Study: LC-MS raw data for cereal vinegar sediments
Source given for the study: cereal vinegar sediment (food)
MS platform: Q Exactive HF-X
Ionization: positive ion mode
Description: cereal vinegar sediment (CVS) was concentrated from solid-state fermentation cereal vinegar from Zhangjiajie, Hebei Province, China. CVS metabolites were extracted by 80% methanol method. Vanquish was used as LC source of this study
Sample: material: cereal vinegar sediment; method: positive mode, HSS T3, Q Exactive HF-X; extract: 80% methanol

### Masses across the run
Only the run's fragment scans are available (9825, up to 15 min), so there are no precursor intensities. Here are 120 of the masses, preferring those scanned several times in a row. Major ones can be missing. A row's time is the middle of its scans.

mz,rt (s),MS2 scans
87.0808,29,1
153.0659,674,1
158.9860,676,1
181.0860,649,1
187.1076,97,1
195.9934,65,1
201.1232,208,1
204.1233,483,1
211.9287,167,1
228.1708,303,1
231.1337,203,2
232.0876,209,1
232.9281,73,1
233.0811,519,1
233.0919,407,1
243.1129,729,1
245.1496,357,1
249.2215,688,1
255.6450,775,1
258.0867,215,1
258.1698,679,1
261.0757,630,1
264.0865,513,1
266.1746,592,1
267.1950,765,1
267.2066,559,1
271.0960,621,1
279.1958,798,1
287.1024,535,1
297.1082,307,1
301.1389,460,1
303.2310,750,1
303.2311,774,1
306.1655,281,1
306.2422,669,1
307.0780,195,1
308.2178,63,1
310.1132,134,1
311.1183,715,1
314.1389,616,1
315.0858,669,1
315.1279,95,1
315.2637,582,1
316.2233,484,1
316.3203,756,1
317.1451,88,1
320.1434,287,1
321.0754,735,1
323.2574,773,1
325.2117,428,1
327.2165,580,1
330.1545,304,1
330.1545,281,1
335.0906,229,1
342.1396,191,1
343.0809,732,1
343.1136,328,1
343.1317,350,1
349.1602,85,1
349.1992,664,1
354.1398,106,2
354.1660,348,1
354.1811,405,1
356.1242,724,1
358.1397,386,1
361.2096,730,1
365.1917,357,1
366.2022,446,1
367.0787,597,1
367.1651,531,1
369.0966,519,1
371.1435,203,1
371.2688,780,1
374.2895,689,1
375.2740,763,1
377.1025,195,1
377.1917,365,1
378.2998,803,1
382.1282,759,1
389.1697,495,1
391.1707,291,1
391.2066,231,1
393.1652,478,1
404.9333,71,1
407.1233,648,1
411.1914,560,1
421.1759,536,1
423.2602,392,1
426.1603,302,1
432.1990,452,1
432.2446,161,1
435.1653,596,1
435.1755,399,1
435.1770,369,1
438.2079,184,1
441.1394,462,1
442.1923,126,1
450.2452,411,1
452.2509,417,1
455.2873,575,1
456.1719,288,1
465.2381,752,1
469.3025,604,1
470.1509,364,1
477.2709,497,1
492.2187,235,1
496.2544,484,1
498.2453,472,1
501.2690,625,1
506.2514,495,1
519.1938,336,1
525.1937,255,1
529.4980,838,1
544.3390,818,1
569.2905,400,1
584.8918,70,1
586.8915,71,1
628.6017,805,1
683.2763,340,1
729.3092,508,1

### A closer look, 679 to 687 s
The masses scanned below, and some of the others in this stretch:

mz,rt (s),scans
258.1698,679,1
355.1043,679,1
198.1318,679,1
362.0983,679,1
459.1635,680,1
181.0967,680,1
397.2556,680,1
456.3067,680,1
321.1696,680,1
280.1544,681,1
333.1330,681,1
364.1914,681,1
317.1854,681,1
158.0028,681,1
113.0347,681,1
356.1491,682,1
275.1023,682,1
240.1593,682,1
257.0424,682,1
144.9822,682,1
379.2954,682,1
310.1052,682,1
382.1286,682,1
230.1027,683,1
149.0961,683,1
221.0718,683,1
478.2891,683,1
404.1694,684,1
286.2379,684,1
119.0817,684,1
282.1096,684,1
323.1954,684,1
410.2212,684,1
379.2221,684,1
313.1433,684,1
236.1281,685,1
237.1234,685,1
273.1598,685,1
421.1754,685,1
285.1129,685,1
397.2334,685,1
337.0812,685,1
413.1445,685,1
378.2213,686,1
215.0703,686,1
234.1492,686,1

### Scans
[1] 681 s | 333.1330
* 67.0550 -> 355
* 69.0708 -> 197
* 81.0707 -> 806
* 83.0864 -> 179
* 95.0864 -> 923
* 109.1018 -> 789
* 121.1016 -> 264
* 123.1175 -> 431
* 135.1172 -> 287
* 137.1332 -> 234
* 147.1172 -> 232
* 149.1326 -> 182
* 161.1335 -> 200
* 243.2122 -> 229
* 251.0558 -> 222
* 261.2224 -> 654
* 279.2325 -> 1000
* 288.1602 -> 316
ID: Small ions: 161.1335 C12H17+, 149.1326 C11H17+, 147.1172 C11H15+, 137.1332 C10H17+, 135.1172 C10H15+, 123.1175 C9H15+, 121.1016 C9H13+, 109.1018 C8H13+, 95.0864 C7H11+, 83.0864 C6H11+, 81.0707 C6H9+, 69.0708 C5H9+, 67.0550 C5H7+.

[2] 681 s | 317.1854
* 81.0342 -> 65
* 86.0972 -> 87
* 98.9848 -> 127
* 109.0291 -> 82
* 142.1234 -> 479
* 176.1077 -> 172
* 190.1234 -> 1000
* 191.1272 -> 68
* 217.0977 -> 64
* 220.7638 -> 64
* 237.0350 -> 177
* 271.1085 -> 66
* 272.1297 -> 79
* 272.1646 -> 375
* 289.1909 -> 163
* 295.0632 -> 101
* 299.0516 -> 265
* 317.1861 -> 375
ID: Formula candidates: C18H25N2O3+ 0.24. Neutral losses: CO to 289.1909, CH3NO to 272.1646. Small ions: 142.1234 C8H16NO+, 109.0291 C6H5O2+, 86.0972 C5H12N+, 81.0342 C5H5O+.

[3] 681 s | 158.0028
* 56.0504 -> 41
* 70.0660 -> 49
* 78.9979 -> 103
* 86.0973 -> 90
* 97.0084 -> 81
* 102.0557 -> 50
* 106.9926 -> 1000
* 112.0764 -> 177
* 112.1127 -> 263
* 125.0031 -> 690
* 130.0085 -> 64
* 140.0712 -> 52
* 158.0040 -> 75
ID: Not annotated.

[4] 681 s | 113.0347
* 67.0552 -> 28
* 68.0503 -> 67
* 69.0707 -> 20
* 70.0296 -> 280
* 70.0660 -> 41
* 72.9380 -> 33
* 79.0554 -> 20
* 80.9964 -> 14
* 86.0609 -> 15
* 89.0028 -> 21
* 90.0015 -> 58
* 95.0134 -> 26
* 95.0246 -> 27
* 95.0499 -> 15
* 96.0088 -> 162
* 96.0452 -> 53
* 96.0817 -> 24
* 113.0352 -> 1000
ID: [M+H]+ of C4H4N2O2, probably Uracil, O=c1cc[nH]c(=O)[nH]1. Estimated probability 0.76.
Ranked candidates for C4H4N2O2 [M+H]+: Uracil, O=c1cc[nH]c(=O)[nH]1, p=0.76 | not listed, p=0.24
Assigned peaks: 70.0296 C3H4NO+ (HNCO lost) | 95.0246 C4H3N2O+ (H2O lost) | 96.0088 C4H2NO2+ (NH3 lost) | 113.0352 precursor

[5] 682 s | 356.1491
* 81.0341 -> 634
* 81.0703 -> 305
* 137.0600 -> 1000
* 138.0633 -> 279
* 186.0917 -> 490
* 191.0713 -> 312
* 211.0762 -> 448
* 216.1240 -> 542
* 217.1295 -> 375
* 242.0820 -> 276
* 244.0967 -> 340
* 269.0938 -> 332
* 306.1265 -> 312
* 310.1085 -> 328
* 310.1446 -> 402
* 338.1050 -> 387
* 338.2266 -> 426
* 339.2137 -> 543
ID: Tentative composition C20H22NO5+. Estimated probability 0.76.
Assigned peaks: 81.0341 C5H5O+ | 81.0703 C6H9+ | 137.0600 C8H9O2+ | 186.0917 C12H12NO+ | 191.0713 C11H11O3+ | 211.0762 C14H11O2+ | 242.0820 C14H12NO3+ | 310.1085 C18H16NO4+ (C2H6O lost) | 310.1446 C19H20NO3+ (CH2O2 lost)

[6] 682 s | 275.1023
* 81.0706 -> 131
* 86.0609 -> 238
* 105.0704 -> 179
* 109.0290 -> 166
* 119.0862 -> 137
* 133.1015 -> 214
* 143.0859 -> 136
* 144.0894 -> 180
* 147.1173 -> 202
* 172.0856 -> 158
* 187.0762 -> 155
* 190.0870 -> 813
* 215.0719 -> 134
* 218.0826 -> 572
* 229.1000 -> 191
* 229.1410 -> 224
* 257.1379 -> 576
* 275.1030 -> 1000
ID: Small ions: 143.0859 C11H11+, 133.1015 C10H13+, 119.0862 C9H11+, 109.0290 C6H5O2+, 105.0704 C8H9+, 86.0609 C4H8NO+, 81.0706 C6H9+.

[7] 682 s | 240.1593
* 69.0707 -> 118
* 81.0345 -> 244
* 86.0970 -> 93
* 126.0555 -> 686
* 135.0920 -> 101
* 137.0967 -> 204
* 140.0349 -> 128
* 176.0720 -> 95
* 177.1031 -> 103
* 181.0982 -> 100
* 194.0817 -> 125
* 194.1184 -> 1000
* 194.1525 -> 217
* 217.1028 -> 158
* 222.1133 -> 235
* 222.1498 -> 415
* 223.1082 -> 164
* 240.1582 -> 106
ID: Tentative composition C13H22NO3+. Estimated probability 0.74.
Assigned peaks: 69.0707 C5H9+ | 81.0345 C5H5O+ | 86.0970 C5H12N+ | 126.0555 C6H8NO2+ | 137.0967 C9H13O+ | 140.0349 C6H6NO3+ | 194.1184 C11H16NO2+ (C2H6O lost) | 222.1498 C13H20NO2+ (H2O lost) | 240.1582 precursor

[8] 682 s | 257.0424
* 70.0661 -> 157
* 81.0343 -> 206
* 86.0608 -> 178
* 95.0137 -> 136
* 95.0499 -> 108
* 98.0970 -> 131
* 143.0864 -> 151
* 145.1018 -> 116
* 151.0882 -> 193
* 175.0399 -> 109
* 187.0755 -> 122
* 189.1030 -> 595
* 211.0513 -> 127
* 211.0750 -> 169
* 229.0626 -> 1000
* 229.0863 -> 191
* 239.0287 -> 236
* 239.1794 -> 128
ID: Small ions: 95.0499 C6H7O+, 95.0137 C5H3O2+, 86.0608 C4H8NO+, 81.0343 C5H5O+, 70.0661 C4H8N+. Possible markers: 70.0661 (proline immonium).

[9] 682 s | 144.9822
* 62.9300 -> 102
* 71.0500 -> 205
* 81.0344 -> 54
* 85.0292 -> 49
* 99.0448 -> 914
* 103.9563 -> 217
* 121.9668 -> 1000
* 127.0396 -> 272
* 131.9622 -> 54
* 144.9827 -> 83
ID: Likely inorganic or metal-containing ion. This scan alone may not settle the call. Estimated probability 0.78.

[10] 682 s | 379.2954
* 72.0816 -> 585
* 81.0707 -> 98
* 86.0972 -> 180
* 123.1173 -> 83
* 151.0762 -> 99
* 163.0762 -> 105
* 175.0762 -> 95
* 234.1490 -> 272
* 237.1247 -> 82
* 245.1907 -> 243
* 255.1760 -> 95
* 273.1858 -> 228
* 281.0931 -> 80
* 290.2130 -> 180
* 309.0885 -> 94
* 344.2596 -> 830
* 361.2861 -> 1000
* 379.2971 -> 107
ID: C22H39N2O3+; most likely C22H38N2O3 as [M+H]+. No structure assigned. Estimated probability 0.87.
Assigned peaks: 72.0816 C4H10N+ | 81.0707 C6H9+ | 86.0972 C5H12N+ | 123.1173 C9H15+ | 151.0762 C9H11O2+ | 163.0762 C10H11O2+ | 175.0762 C11H11O2+ | 234.1490 C14H20NO2+ | 237.1247 C12H17N2O3+ | 245.1907 C17H25O+ | 290.2130 C18H28NO2+ (C4H11NO lost) | 344.2596 C22H34NO2+ (H2O + NH3 lost) | 361.2861 C22H37N2O2+ (H2O lost) | 379.2971 precursor

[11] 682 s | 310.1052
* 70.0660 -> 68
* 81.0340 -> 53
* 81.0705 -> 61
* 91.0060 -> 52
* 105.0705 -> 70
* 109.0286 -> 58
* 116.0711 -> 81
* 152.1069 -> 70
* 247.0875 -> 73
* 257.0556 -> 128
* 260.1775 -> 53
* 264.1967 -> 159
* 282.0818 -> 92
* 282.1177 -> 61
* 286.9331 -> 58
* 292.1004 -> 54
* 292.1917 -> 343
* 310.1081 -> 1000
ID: The ion is C16H17NNaO4+. This ion alone may not settle the call.

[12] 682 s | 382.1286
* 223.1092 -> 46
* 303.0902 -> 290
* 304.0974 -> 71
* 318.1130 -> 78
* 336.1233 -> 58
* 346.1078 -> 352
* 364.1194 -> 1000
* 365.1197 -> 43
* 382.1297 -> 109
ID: The ion is C21H20NO6+. Estimated probability 0.97.
Assigned peaks: 303.0902 C19H13NO3+• | 304.0974 C19H14NO3+ (C2H6O3 lost) | 318.1130 C20H16NO3+ (CH2O2 + H2O lost) | 336.1233 C20H18NO4+ (CH2O2 lost) | 346.1078 C21H16NO4+ (2 H2O lost) | 364.1194 C21H18NO5+ (H2O lost) | 382.1297 precursor

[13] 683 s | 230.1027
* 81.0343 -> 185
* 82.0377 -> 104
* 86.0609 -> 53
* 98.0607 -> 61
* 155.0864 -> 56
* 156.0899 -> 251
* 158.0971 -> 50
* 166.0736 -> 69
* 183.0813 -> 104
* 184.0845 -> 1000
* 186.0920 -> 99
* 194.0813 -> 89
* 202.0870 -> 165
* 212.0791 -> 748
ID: Tentative composition C10H16NO5+. This spectrum alone may not be enough to confirm it. Some main peaks are unassigned, so the spectrum may be mixed.

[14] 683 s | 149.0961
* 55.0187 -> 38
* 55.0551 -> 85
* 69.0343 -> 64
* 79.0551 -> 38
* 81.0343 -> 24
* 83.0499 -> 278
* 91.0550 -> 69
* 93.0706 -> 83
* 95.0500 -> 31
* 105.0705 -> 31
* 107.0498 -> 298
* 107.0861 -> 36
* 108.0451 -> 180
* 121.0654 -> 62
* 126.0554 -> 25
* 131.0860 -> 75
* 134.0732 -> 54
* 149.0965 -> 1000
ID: The ion is C10H13O+. Estimated probability 1.00.
Assigned peaks: 55.0187 C3H3O+ (C7H10 lost) | 55.0551 C4H7+ (C6H6O lost) | 69.0343 C4H5O+ (C6H8 lost) | 79.0551 C6H7+ (C4H6O lost) | 81.0343 C5H5O+ (C5H8 lost) | 83.0499 C5H7O+ (C5H6 lost) | 91.0550 C7H7+ (C3H6O lost) | 93.0706 C7H9+ (C3H4O lost) | 95.0500 C6H7O+ (C4H6 lost) | 105.0705 C8H9+ (C2H4O lost) | 107.0498 C7H7O+ (C3H6 lost) | 107.0861 C8H11+ (C2H2O lost) | 121.0654 C8H9O+ (C2H4 lost) | 131.0860 C10H11+ (H2O lost) | 134.0732 C9H10O+• | 149.0965 precursor

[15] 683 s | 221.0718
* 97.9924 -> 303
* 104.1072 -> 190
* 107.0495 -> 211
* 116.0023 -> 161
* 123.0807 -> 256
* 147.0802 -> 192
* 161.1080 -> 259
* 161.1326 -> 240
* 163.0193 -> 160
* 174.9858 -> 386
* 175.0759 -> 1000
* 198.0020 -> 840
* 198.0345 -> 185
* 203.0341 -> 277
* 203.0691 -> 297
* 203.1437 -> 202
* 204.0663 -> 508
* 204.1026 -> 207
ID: Small ions: 107.0495 C7H7O+.

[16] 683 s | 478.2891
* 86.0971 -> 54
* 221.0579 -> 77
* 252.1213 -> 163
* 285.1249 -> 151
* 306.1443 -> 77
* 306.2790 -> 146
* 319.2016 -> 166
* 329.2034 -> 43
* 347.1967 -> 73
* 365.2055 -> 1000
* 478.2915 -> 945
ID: C23H41N3NaO6+; most likely C23H41N3O6 as [M+Na]+. No structure assigned. Estimated probability 0.95.
Assigned peaks: 86.0971 C5H12N+ | 252.1213 C11H19NNaO4+ | 306.1443 C13H21N3NaO4+ | 306.2790 C18H37NNaO+ | 319.2016 C16H28N2NaO3+ | 347.1967 C17H28N2NaO4+ | 365.2055 C17H30N2NaO5+ | 478.2915 precursor

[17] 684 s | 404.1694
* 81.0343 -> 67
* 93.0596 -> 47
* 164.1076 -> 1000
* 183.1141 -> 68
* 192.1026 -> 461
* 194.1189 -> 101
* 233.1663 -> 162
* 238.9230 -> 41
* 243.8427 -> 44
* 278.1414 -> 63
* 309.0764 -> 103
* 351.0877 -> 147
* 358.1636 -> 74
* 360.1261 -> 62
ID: Small ions: 164.1076 C10H14NO+, 81.0343 C5H5O+.

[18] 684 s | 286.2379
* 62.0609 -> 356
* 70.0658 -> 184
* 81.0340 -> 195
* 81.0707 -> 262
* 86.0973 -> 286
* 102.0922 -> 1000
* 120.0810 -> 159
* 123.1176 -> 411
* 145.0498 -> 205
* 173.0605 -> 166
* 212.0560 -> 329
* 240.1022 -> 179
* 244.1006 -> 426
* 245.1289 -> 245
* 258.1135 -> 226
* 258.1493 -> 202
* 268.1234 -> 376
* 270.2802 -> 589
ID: Tentative composition C16H32NO3+.

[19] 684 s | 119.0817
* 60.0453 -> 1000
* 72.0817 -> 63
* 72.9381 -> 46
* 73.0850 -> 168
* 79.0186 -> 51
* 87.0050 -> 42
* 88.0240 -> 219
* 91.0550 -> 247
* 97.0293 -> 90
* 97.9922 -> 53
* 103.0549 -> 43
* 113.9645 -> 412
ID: Tentative composition C4H11N2O2+. This ion alone may not settle the call.

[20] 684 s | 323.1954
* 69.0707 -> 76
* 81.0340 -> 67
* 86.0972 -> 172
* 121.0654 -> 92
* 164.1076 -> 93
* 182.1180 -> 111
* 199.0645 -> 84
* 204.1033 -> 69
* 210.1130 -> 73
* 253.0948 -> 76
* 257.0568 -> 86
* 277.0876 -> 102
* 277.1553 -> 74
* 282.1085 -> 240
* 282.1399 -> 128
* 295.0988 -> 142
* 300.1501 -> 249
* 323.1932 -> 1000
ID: Neutral losses: C2H6O to 277.1553. Small ions: 164.1076 C10H14NO+, 121.0654 C8H9O+, 86.0972 C5H12N+, 81.0340 C5H5O+, 69.0707 C5H9+. Possible markers: 86.0972 (leucine or isoleucine immonium).

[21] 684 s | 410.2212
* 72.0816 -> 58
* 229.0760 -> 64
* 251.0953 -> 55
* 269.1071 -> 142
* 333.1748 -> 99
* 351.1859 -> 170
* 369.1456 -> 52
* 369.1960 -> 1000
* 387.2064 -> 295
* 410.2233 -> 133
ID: Formula candidates: C18H36NO7S+ 0.10. Small ions: 72.0816 C4H10N+.

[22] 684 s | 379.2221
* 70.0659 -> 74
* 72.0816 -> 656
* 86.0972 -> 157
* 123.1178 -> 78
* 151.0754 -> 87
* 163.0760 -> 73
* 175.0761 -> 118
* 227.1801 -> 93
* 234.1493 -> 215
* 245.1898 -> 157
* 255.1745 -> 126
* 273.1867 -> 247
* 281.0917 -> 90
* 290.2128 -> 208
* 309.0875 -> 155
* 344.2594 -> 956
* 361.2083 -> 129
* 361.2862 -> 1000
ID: Small ions: 123.1178 C9H15+, 86.0972 C5H12N+, 72.0816 C4H10N+, 70.0659 C4H8N+. Possible markers: 86.0972 (leucine or isoleucine immonium).

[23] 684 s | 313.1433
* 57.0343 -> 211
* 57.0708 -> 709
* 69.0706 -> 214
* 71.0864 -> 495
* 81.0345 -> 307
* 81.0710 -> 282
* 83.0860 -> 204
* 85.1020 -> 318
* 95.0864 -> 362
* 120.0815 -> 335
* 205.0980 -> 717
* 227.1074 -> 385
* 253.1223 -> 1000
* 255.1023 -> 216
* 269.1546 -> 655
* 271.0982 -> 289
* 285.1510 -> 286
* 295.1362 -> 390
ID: Neutral losses: C3H6 to 271.0982, CO2 to 269.1546, C2H4O2 to 253.1223. Small ions: 120.0815 C8H10N+, 95.0864 C7H11+, 85.1020 C6H13+, 83.0860 C6H11+, 81.0345 C5H5O+, 71.0864 C5H11+, 69.0706 C5H9+, 57.0343 C3H5O+. Possible markers: 120.0815 (phenylalanine immonium).

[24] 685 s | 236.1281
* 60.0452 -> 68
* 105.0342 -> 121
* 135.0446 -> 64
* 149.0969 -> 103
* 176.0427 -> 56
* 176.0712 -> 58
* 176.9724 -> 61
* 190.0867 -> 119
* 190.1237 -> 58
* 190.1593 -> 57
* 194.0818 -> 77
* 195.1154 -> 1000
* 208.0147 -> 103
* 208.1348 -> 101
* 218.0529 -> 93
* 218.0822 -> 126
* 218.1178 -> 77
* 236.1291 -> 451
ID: The ion is C13H18NO3+. This ion alone may not settle the call.

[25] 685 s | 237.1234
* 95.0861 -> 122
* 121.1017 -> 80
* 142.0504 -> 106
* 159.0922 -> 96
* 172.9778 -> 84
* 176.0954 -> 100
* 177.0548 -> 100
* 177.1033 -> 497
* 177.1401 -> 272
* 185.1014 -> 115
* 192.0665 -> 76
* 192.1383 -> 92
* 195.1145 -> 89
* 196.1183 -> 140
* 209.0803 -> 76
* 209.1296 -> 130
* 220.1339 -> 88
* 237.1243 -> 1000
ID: Tentative composition C12H17N2O3+. Estimated probability 0.88.
Assigned peaks: 95.0861 C7H11+ | 121.1017 C9H13+ | 142.0504 C6H8NO3+ (C6H9N lost) | 159.0922 C10H11N2+ (C2H6O3 lost) | 176.0954 C10H12N2O+• | 177.0548 C10H9O3+ (C2H8N2 lost) | 177.1033 C10H13N2O+ (C2H4O2 lost) | 192.0665 C10H10NO3+ (C2H7N lost) | 195.1145 C10H15N2O2+ (C2H2O lost) | 209.1296 C11H17N2O2+ (CO lost) | 237.1243 precursor

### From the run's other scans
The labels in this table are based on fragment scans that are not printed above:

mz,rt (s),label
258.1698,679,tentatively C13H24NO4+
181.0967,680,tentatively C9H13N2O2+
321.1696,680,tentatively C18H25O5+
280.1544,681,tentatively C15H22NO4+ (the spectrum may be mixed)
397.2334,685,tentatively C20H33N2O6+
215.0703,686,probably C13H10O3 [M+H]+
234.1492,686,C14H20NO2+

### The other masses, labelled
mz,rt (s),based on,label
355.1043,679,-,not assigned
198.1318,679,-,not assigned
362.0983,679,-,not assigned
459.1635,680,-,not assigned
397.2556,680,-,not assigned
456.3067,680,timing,probably [M+H]+ of the molecule that gives 478.2891 (C23H41N3O6)
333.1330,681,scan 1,not assigned
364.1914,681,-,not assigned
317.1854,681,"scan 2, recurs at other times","not assigned (perhaps background, or a peak's tail)"
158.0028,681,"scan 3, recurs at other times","not assigned (perhaps background, or a peak's tail)"
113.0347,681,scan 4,"likely Uracil, C4H4N2O2 [M+H]+"
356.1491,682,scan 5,tentatively C20H22NO5+
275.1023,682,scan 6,not assigned
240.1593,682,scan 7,tentatively C13H22NO3+
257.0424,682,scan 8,not assigned
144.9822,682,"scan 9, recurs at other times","probably an inorganic or metal-containing ion (perhaps background, or a peak's tail)"
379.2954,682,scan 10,probably C22H38N2O3 [M+H]+
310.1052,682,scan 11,probably C16H17NNaO4+
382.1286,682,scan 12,C21H20NO6+
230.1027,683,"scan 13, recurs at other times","tentatively C10H16NO5+ (the spectrum may be mixed) (perhaps background, or a peak's tail)"
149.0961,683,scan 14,C10H13O+
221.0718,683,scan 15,not assigned
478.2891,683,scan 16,probably C23H41N3O6 [M+Na]+
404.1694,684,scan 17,not assigned
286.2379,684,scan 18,tentatively C16H32NO3+
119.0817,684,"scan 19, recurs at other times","tentatively C4H11N2O2+ (perhaps background, or a peak's tail)"
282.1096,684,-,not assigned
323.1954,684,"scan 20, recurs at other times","not assigned (perhaps background, or a peak's tail)"
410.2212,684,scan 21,not assigned
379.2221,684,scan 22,not assigned
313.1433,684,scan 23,not assigned
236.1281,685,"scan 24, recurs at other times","probably C13H18NO3+ (perhaps background, or a peak's tail)"
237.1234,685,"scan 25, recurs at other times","tentatively C12H17N2O3+ (perhaps background, or a peak's tail)"
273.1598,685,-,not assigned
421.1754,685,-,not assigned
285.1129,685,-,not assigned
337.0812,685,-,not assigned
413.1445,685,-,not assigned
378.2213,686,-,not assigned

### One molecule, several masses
- At 683 s, 2 masses probably come from one molecule, C23H41N3O6: 478.2891 [M+Na]+ and 456.3067 [M+H]+.